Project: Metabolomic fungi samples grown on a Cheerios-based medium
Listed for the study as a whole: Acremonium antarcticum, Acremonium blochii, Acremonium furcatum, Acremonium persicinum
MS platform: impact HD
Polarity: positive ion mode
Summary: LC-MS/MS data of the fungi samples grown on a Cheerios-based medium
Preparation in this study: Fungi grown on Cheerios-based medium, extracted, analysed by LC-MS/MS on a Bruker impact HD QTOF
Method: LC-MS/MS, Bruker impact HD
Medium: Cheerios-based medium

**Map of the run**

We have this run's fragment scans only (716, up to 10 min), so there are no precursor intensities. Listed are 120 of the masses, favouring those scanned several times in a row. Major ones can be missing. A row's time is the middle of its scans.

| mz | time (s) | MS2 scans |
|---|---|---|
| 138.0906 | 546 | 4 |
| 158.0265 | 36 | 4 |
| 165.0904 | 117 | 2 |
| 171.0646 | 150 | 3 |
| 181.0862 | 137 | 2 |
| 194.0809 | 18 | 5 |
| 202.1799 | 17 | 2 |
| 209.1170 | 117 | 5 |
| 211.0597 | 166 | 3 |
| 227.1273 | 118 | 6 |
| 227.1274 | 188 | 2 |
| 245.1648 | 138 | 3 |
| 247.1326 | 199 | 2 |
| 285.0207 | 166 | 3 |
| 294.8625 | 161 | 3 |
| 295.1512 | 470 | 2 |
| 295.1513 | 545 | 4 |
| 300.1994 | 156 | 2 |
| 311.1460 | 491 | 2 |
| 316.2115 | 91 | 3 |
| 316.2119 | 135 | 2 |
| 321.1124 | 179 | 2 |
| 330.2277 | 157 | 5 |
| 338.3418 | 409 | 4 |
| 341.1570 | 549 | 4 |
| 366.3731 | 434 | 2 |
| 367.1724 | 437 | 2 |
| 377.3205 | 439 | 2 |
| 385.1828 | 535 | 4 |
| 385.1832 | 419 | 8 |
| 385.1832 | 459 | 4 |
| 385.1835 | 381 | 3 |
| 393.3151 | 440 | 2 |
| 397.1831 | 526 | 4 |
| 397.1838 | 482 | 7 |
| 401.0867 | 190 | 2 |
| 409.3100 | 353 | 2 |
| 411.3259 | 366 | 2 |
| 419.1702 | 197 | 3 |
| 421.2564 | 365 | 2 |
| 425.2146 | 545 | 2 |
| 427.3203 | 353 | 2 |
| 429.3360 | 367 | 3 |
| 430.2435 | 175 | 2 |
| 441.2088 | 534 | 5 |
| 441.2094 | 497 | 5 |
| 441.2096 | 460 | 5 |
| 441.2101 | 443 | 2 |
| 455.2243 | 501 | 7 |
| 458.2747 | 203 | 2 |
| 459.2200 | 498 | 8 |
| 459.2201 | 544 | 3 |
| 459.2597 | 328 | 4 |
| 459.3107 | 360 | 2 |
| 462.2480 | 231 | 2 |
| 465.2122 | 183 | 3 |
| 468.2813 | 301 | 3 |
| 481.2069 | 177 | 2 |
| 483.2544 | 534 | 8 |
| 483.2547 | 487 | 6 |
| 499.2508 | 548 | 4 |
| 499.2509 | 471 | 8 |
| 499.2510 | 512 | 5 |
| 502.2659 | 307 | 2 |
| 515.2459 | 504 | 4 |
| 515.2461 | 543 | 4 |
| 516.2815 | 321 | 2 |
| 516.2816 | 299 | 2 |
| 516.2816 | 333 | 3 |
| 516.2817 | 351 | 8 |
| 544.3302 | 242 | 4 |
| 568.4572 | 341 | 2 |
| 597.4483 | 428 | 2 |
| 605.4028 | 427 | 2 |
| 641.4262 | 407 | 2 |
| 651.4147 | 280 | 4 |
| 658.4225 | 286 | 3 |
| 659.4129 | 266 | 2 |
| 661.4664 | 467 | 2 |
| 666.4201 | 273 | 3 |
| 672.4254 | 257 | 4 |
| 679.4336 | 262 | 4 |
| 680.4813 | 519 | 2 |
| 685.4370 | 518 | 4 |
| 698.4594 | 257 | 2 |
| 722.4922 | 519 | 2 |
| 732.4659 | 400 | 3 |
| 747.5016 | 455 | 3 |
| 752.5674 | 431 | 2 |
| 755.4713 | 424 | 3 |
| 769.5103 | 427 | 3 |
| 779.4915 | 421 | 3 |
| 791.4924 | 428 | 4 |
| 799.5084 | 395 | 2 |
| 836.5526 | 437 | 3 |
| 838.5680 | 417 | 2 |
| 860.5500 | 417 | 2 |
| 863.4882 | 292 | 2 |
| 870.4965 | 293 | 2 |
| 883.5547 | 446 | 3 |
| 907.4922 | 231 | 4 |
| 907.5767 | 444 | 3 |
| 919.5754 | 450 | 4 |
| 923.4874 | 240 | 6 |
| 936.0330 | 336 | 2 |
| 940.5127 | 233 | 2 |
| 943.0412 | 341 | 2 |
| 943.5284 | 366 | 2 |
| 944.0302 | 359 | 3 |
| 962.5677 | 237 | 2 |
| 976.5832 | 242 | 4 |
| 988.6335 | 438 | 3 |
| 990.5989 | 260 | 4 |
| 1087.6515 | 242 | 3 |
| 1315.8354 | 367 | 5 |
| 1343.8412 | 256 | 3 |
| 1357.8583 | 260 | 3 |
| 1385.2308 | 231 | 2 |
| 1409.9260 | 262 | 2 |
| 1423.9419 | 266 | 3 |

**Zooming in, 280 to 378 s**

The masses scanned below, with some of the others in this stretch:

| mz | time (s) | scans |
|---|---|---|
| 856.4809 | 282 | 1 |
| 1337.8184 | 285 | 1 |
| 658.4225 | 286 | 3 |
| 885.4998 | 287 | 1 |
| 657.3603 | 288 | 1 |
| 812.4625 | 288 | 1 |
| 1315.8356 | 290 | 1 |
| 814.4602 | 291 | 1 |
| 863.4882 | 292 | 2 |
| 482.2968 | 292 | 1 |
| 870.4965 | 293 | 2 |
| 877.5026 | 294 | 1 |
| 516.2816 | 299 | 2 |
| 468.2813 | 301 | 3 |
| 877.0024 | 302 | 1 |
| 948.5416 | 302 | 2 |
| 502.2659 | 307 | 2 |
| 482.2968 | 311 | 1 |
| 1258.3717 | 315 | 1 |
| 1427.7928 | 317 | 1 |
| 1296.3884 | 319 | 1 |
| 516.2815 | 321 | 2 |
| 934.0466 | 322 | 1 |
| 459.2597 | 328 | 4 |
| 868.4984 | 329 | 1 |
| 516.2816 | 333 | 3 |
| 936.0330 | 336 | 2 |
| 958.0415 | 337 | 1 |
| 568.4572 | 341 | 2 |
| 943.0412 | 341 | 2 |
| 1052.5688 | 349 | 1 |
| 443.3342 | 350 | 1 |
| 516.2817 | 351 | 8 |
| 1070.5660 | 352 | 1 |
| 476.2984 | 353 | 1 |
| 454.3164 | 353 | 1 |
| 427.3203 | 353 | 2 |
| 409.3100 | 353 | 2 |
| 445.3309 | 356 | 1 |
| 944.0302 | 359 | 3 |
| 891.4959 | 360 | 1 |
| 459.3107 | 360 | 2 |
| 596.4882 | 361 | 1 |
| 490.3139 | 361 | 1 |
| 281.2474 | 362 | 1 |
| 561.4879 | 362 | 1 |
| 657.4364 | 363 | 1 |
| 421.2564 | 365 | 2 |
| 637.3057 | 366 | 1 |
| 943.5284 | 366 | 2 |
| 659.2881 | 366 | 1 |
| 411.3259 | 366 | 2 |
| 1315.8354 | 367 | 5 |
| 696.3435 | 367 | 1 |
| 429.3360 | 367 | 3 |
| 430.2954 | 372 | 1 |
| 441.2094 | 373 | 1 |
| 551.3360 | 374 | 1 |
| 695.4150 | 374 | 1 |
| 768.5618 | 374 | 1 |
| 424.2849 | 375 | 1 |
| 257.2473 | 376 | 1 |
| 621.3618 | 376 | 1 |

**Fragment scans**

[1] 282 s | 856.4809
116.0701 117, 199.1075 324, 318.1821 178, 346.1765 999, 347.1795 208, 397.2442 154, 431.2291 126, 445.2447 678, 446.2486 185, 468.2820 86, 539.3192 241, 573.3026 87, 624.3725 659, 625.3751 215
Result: By mass alone: 116.0701 C5H10NO2+. Formula: undetermined. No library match.

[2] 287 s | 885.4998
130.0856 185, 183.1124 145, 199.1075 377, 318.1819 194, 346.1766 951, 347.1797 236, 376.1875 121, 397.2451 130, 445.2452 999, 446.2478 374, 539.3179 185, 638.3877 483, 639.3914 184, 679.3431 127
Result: Formula: undetermined. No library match.

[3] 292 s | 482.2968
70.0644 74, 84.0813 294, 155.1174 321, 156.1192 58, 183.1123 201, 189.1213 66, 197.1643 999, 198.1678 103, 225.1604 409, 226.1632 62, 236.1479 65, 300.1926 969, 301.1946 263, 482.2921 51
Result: Assigned ions: 225.1604 C12H21N2O2+, 197.1643 C11H21N2O+, 183.1123 C9H15N2O2+, 155.1174 C8H15N2O+, 84.0813 C5H10N+, 70.0644 C4H8N+. Ion C23H40N5O6+, likely [M+H]+ of C23H39N5O6; structure open.

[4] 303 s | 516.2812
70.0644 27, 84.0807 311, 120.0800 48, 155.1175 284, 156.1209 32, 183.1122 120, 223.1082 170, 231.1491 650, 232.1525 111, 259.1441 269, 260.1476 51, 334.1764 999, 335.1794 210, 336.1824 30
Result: Fragment formulas: 231.1491 C14H19N2O+, 84.0807 C5H10N+. Ion C26H38N5O6+, likely [M+H]+ of C26H37N5O6; structure open.

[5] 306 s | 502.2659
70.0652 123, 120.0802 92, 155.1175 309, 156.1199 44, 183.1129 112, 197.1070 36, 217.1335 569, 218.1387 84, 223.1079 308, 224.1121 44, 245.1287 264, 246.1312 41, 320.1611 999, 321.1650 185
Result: By mass alone: 120.0802 C8H10N+, 70.0652 C4H8N+. Formula: undetermined. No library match.

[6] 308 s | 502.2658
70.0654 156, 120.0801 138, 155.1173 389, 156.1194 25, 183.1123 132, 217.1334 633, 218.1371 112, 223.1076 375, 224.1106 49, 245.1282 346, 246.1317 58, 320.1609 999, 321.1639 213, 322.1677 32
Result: By mass alone: 120.0801 C8H10N+, 70.0654 C4H8N+. Formula: undetermined. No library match.

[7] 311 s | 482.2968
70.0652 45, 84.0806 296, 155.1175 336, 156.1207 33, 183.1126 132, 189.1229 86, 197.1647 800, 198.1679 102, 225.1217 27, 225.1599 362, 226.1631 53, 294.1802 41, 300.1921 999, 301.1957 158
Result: Peaks explained: 225.1599 C12H21N2O2+, 197.1647 C11H21N2O+, 155.1175 C8H15N2O+. Ion C23H40N5O6+, likely [M+H]+ of C23H39N5O6; structure open.

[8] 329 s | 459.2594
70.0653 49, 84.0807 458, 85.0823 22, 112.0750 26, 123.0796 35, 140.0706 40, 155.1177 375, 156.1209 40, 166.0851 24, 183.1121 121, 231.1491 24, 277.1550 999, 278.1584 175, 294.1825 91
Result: Fragment formulas: 277.1550 C15H21N2O3+, 183.1121 C9H15N2O2+, 155.1177 C8H15N2O+, 84.0807 C5H10N+. Ion C24H35N4O5+, likely [M+H]+ of C24H34N4O5; structure open.

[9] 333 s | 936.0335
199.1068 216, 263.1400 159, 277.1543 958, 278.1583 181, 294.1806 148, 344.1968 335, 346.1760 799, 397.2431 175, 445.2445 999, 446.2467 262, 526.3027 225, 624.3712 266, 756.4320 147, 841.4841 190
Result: Formula: undetermined. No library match.

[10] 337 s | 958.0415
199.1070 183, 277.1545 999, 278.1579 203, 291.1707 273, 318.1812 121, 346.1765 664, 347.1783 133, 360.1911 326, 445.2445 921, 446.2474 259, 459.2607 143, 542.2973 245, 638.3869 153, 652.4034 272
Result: Formula: undetermined. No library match.

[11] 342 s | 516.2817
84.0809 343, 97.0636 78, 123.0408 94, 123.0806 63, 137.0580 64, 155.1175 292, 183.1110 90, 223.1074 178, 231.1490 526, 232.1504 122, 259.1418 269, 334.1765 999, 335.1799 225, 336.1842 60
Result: Assigned product ions: 259.1418 C15H19N2O2+, 231.1490 C14H19N2O+, 155.1175 C8H15N2O+, 84.0809 C5H10N+. Ion C26H38N5O6+, likely [M+H]+ of C26H37N5O6; structure open.

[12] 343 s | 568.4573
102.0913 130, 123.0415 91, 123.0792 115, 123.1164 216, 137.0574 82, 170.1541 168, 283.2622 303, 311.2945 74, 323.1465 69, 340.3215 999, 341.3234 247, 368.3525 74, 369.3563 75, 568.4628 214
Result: Ion C33H62NO6+, likely [M+H]+ of C33H61NO6; structure open. This scan alone may not settle the call.
Chance of each structure for C33H61NO6 [M+H]+: CCCCCCCCCCCCCCCCCC(=O)OCCN1C(C)(C)CC(OC(=O)CCC(=O)O)CC1(C)C (in silico) 0.15; other 0.85

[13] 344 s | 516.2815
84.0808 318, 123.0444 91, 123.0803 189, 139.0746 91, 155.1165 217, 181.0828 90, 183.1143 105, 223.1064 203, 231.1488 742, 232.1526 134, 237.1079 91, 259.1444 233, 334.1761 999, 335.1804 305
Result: Fragment formulas: 259.1444 C15H19N2O2+, 231.1488 C14H19N2O+, 84.0808 C5H10N+. Ion C26H38N5O6+, likely [M+H]+ of C26H37N5O6; structure open.

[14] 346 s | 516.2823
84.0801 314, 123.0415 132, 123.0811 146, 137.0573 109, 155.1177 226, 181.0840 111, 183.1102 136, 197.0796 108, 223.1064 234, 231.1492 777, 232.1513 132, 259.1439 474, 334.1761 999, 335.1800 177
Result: Ion C26H38N5O6+, likely [M+H]+ of C26H37N5O6; structure open.

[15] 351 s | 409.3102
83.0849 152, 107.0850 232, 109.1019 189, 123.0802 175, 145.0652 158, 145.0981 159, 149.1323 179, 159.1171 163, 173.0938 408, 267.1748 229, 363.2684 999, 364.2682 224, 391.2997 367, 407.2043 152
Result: Mass differences fit H2O to 391.2997, C2H6O to 363.2684. Fragments: 391.2997 C28H39O+, 363.2684 C26H35O+, 107.0850 C8H11+. Best ion formula, uncertain: C28H41O2+.

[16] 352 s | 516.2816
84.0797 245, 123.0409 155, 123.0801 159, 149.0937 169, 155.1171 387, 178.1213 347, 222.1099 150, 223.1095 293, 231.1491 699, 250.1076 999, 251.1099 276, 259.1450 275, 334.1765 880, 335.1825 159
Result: Ion C26H38N5O6+, likely [M+H]+ of C26H37N5O6; structure open. This scan alone may not settle the call.

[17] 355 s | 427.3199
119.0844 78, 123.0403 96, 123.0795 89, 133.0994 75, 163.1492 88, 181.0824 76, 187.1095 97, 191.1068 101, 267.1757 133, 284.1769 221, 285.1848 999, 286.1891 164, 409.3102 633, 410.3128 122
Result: Fragments: 409.3102 C28H41O2+, 285.1848 C19H25O2+, 191.1068 C12H15O2+, 187.1095 C13H15O+, 123.0795 C8H11O+, 119.0844 C9H11+. Composition C28H43O3+; not identified further.

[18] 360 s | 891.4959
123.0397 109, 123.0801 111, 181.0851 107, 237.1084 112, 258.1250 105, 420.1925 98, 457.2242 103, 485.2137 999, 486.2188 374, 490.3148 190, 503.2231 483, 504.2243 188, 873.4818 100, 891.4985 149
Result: Mass differences fit H2O to 873.4818. Assigned ions: 873.4818 C46H65N8O9+, 258.1250 C19H16N+, 181.0851 C10H13O3+, 123.0801 C8H11O+. Best ion formula, uncertain: C46H67N8O10+. Likely class: Peptidomimetics.

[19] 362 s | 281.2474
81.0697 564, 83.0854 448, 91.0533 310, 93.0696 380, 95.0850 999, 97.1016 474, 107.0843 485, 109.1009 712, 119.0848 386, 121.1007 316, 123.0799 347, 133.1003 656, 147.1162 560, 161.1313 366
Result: Composition C18H33O2+; not identified further.

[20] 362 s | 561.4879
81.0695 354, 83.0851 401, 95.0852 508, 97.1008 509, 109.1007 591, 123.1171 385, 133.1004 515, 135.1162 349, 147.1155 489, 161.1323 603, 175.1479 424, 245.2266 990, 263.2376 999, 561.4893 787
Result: Composition C36H65O4+; not identified further. Likely class: Fatty Acyls.

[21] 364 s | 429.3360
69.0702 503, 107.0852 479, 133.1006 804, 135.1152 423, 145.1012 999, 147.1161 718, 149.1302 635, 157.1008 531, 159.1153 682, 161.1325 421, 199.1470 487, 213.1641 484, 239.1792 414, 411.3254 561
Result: Level 3: related to the [M+H-H2O]+ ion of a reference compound, CC(CCC(=O)O)C1CCC2C3C(O)CC4CC(=O)CCC4(C)C3CCC12C, with +C4H8 (+56.0626 Da). That gives C28H45O3+. The scaffold is a hypothesis.

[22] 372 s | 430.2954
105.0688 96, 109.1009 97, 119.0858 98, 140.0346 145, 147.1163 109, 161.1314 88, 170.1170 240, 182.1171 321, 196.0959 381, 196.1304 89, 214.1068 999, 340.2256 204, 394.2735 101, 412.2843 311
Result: [M+H]+ of C26H39NO4; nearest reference CCC(C)c1c(O)c(C(=O)C2C3C(C)CC(C)CC3C=CC2C2(C)OC2C)c(O)n1C, or a close isomer.

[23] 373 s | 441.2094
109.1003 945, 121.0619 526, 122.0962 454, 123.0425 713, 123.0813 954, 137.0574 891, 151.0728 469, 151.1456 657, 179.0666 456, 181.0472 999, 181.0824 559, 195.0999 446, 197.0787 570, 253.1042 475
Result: Ion C20H34NaO9+, likely [M+Na]+ of C20H34O9; structure open. This scan alone may not settle the call.

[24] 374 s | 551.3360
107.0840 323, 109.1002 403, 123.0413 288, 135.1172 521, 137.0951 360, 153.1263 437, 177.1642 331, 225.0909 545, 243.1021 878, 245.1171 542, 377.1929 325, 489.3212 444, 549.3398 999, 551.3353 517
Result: Ion C34H47O6+, likely [M+H]+ of C34H46O6; structure open.

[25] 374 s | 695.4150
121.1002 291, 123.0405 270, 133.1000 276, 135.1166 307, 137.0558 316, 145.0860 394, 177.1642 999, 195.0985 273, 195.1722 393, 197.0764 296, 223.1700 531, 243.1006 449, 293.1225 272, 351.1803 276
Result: Best ion formula, uncertain: C41H59O9+. This scan alone may not settle the call.

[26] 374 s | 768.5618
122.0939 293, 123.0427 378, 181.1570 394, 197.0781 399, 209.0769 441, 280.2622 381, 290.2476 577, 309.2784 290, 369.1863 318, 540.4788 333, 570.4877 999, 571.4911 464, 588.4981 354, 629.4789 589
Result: Mass differences fit C6H12O6 to 588.4981. Best ion formula, uncertain: C43H78NO10+.

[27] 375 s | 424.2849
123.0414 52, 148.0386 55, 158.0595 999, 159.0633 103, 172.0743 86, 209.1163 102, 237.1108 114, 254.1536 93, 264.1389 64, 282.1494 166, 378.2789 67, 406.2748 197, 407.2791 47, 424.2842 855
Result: Mass differences fit H2O to 406.2748. Best ion formula, uncertain: C27H38NO3+.

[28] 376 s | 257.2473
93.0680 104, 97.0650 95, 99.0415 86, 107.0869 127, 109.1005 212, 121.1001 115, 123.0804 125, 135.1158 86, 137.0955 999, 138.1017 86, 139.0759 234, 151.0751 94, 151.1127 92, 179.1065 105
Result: Ion C16H33O2+, likely [M+H]+ of C16H32O2; structure open.

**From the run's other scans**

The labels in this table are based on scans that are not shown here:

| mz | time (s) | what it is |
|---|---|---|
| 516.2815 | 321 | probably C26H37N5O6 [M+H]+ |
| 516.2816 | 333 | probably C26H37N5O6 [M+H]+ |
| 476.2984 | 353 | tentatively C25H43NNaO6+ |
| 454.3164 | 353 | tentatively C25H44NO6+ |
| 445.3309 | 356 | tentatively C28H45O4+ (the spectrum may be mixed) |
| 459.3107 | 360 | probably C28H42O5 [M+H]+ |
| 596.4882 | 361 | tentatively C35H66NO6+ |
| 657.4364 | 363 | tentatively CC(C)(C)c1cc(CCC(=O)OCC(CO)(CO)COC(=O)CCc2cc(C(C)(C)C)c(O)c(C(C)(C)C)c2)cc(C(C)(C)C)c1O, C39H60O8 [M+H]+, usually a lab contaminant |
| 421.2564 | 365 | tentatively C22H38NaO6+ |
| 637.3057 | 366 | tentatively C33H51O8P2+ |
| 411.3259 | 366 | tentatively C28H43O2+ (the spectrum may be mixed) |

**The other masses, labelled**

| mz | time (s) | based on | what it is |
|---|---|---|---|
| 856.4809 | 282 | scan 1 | not assigned |
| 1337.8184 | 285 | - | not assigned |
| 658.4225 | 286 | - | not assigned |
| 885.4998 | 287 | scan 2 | not assigned |
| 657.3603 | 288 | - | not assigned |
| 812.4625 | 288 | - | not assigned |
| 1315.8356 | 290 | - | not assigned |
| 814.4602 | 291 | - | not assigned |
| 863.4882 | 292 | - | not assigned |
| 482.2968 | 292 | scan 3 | probably C23H39N5O6 [M+H]+ |
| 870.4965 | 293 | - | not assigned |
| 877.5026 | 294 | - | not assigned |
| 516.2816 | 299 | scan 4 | probably C26H37N5O6 [M+H]+ |
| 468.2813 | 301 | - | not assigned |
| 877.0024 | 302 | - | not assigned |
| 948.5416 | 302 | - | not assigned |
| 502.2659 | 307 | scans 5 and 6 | not assigned |
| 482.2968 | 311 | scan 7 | probably C23H39N5O6 [M+H]+ |
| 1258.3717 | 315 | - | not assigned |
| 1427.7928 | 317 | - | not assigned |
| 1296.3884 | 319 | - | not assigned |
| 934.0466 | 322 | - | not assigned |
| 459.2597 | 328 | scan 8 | probably C24H34N4O5 [M+H]+ |
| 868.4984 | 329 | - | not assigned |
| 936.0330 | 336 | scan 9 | not assigned |
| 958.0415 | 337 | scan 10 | not assigned |
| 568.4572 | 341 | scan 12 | probably C33H61NO6 [M+H]+ |
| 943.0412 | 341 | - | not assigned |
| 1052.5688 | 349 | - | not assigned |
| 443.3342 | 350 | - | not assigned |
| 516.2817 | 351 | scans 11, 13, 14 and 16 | probably C26H37N5O6 [M+H]+ |
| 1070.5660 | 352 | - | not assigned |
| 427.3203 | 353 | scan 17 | C28H43O3+ |
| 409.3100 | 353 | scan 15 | tentatively C28H41O2+ |
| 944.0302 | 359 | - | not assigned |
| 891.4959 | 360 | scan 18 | tentatively C46H67N8O10+ |
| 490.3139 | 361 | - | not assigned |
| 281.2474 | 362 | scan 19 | C18H33O2+ |
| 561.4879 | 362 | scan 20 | C36H65O4+ |
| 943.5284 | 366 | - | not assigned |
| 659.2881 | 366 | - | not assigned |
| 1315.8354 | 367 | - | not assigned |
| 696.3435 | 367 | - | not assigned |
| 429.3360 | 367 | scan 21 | C28H45O3+ |
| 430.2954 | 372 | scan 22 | tentatively CCC(C)c1c(O)c(C(=O)C2C3C(C)CC(C)CC3C=CC2C2(C)OC2C)c(O)n1C or an isomer, C26H39NO4 [M+H]+ |
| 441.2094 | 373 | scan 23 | probably C20H34O9 [M+Na]+ |
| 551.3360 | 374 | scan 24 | probably C34H46O6 [M+H]+ |
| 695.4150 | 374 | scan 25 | tentatively C41H59O9+ |
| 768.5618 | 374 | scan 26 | tentatively C43H78NO10+ |
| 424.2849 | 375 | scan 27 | tentatively C27H38NO3+ |
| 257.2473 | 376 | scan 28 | probably C16H32O2 [M+H]+ |
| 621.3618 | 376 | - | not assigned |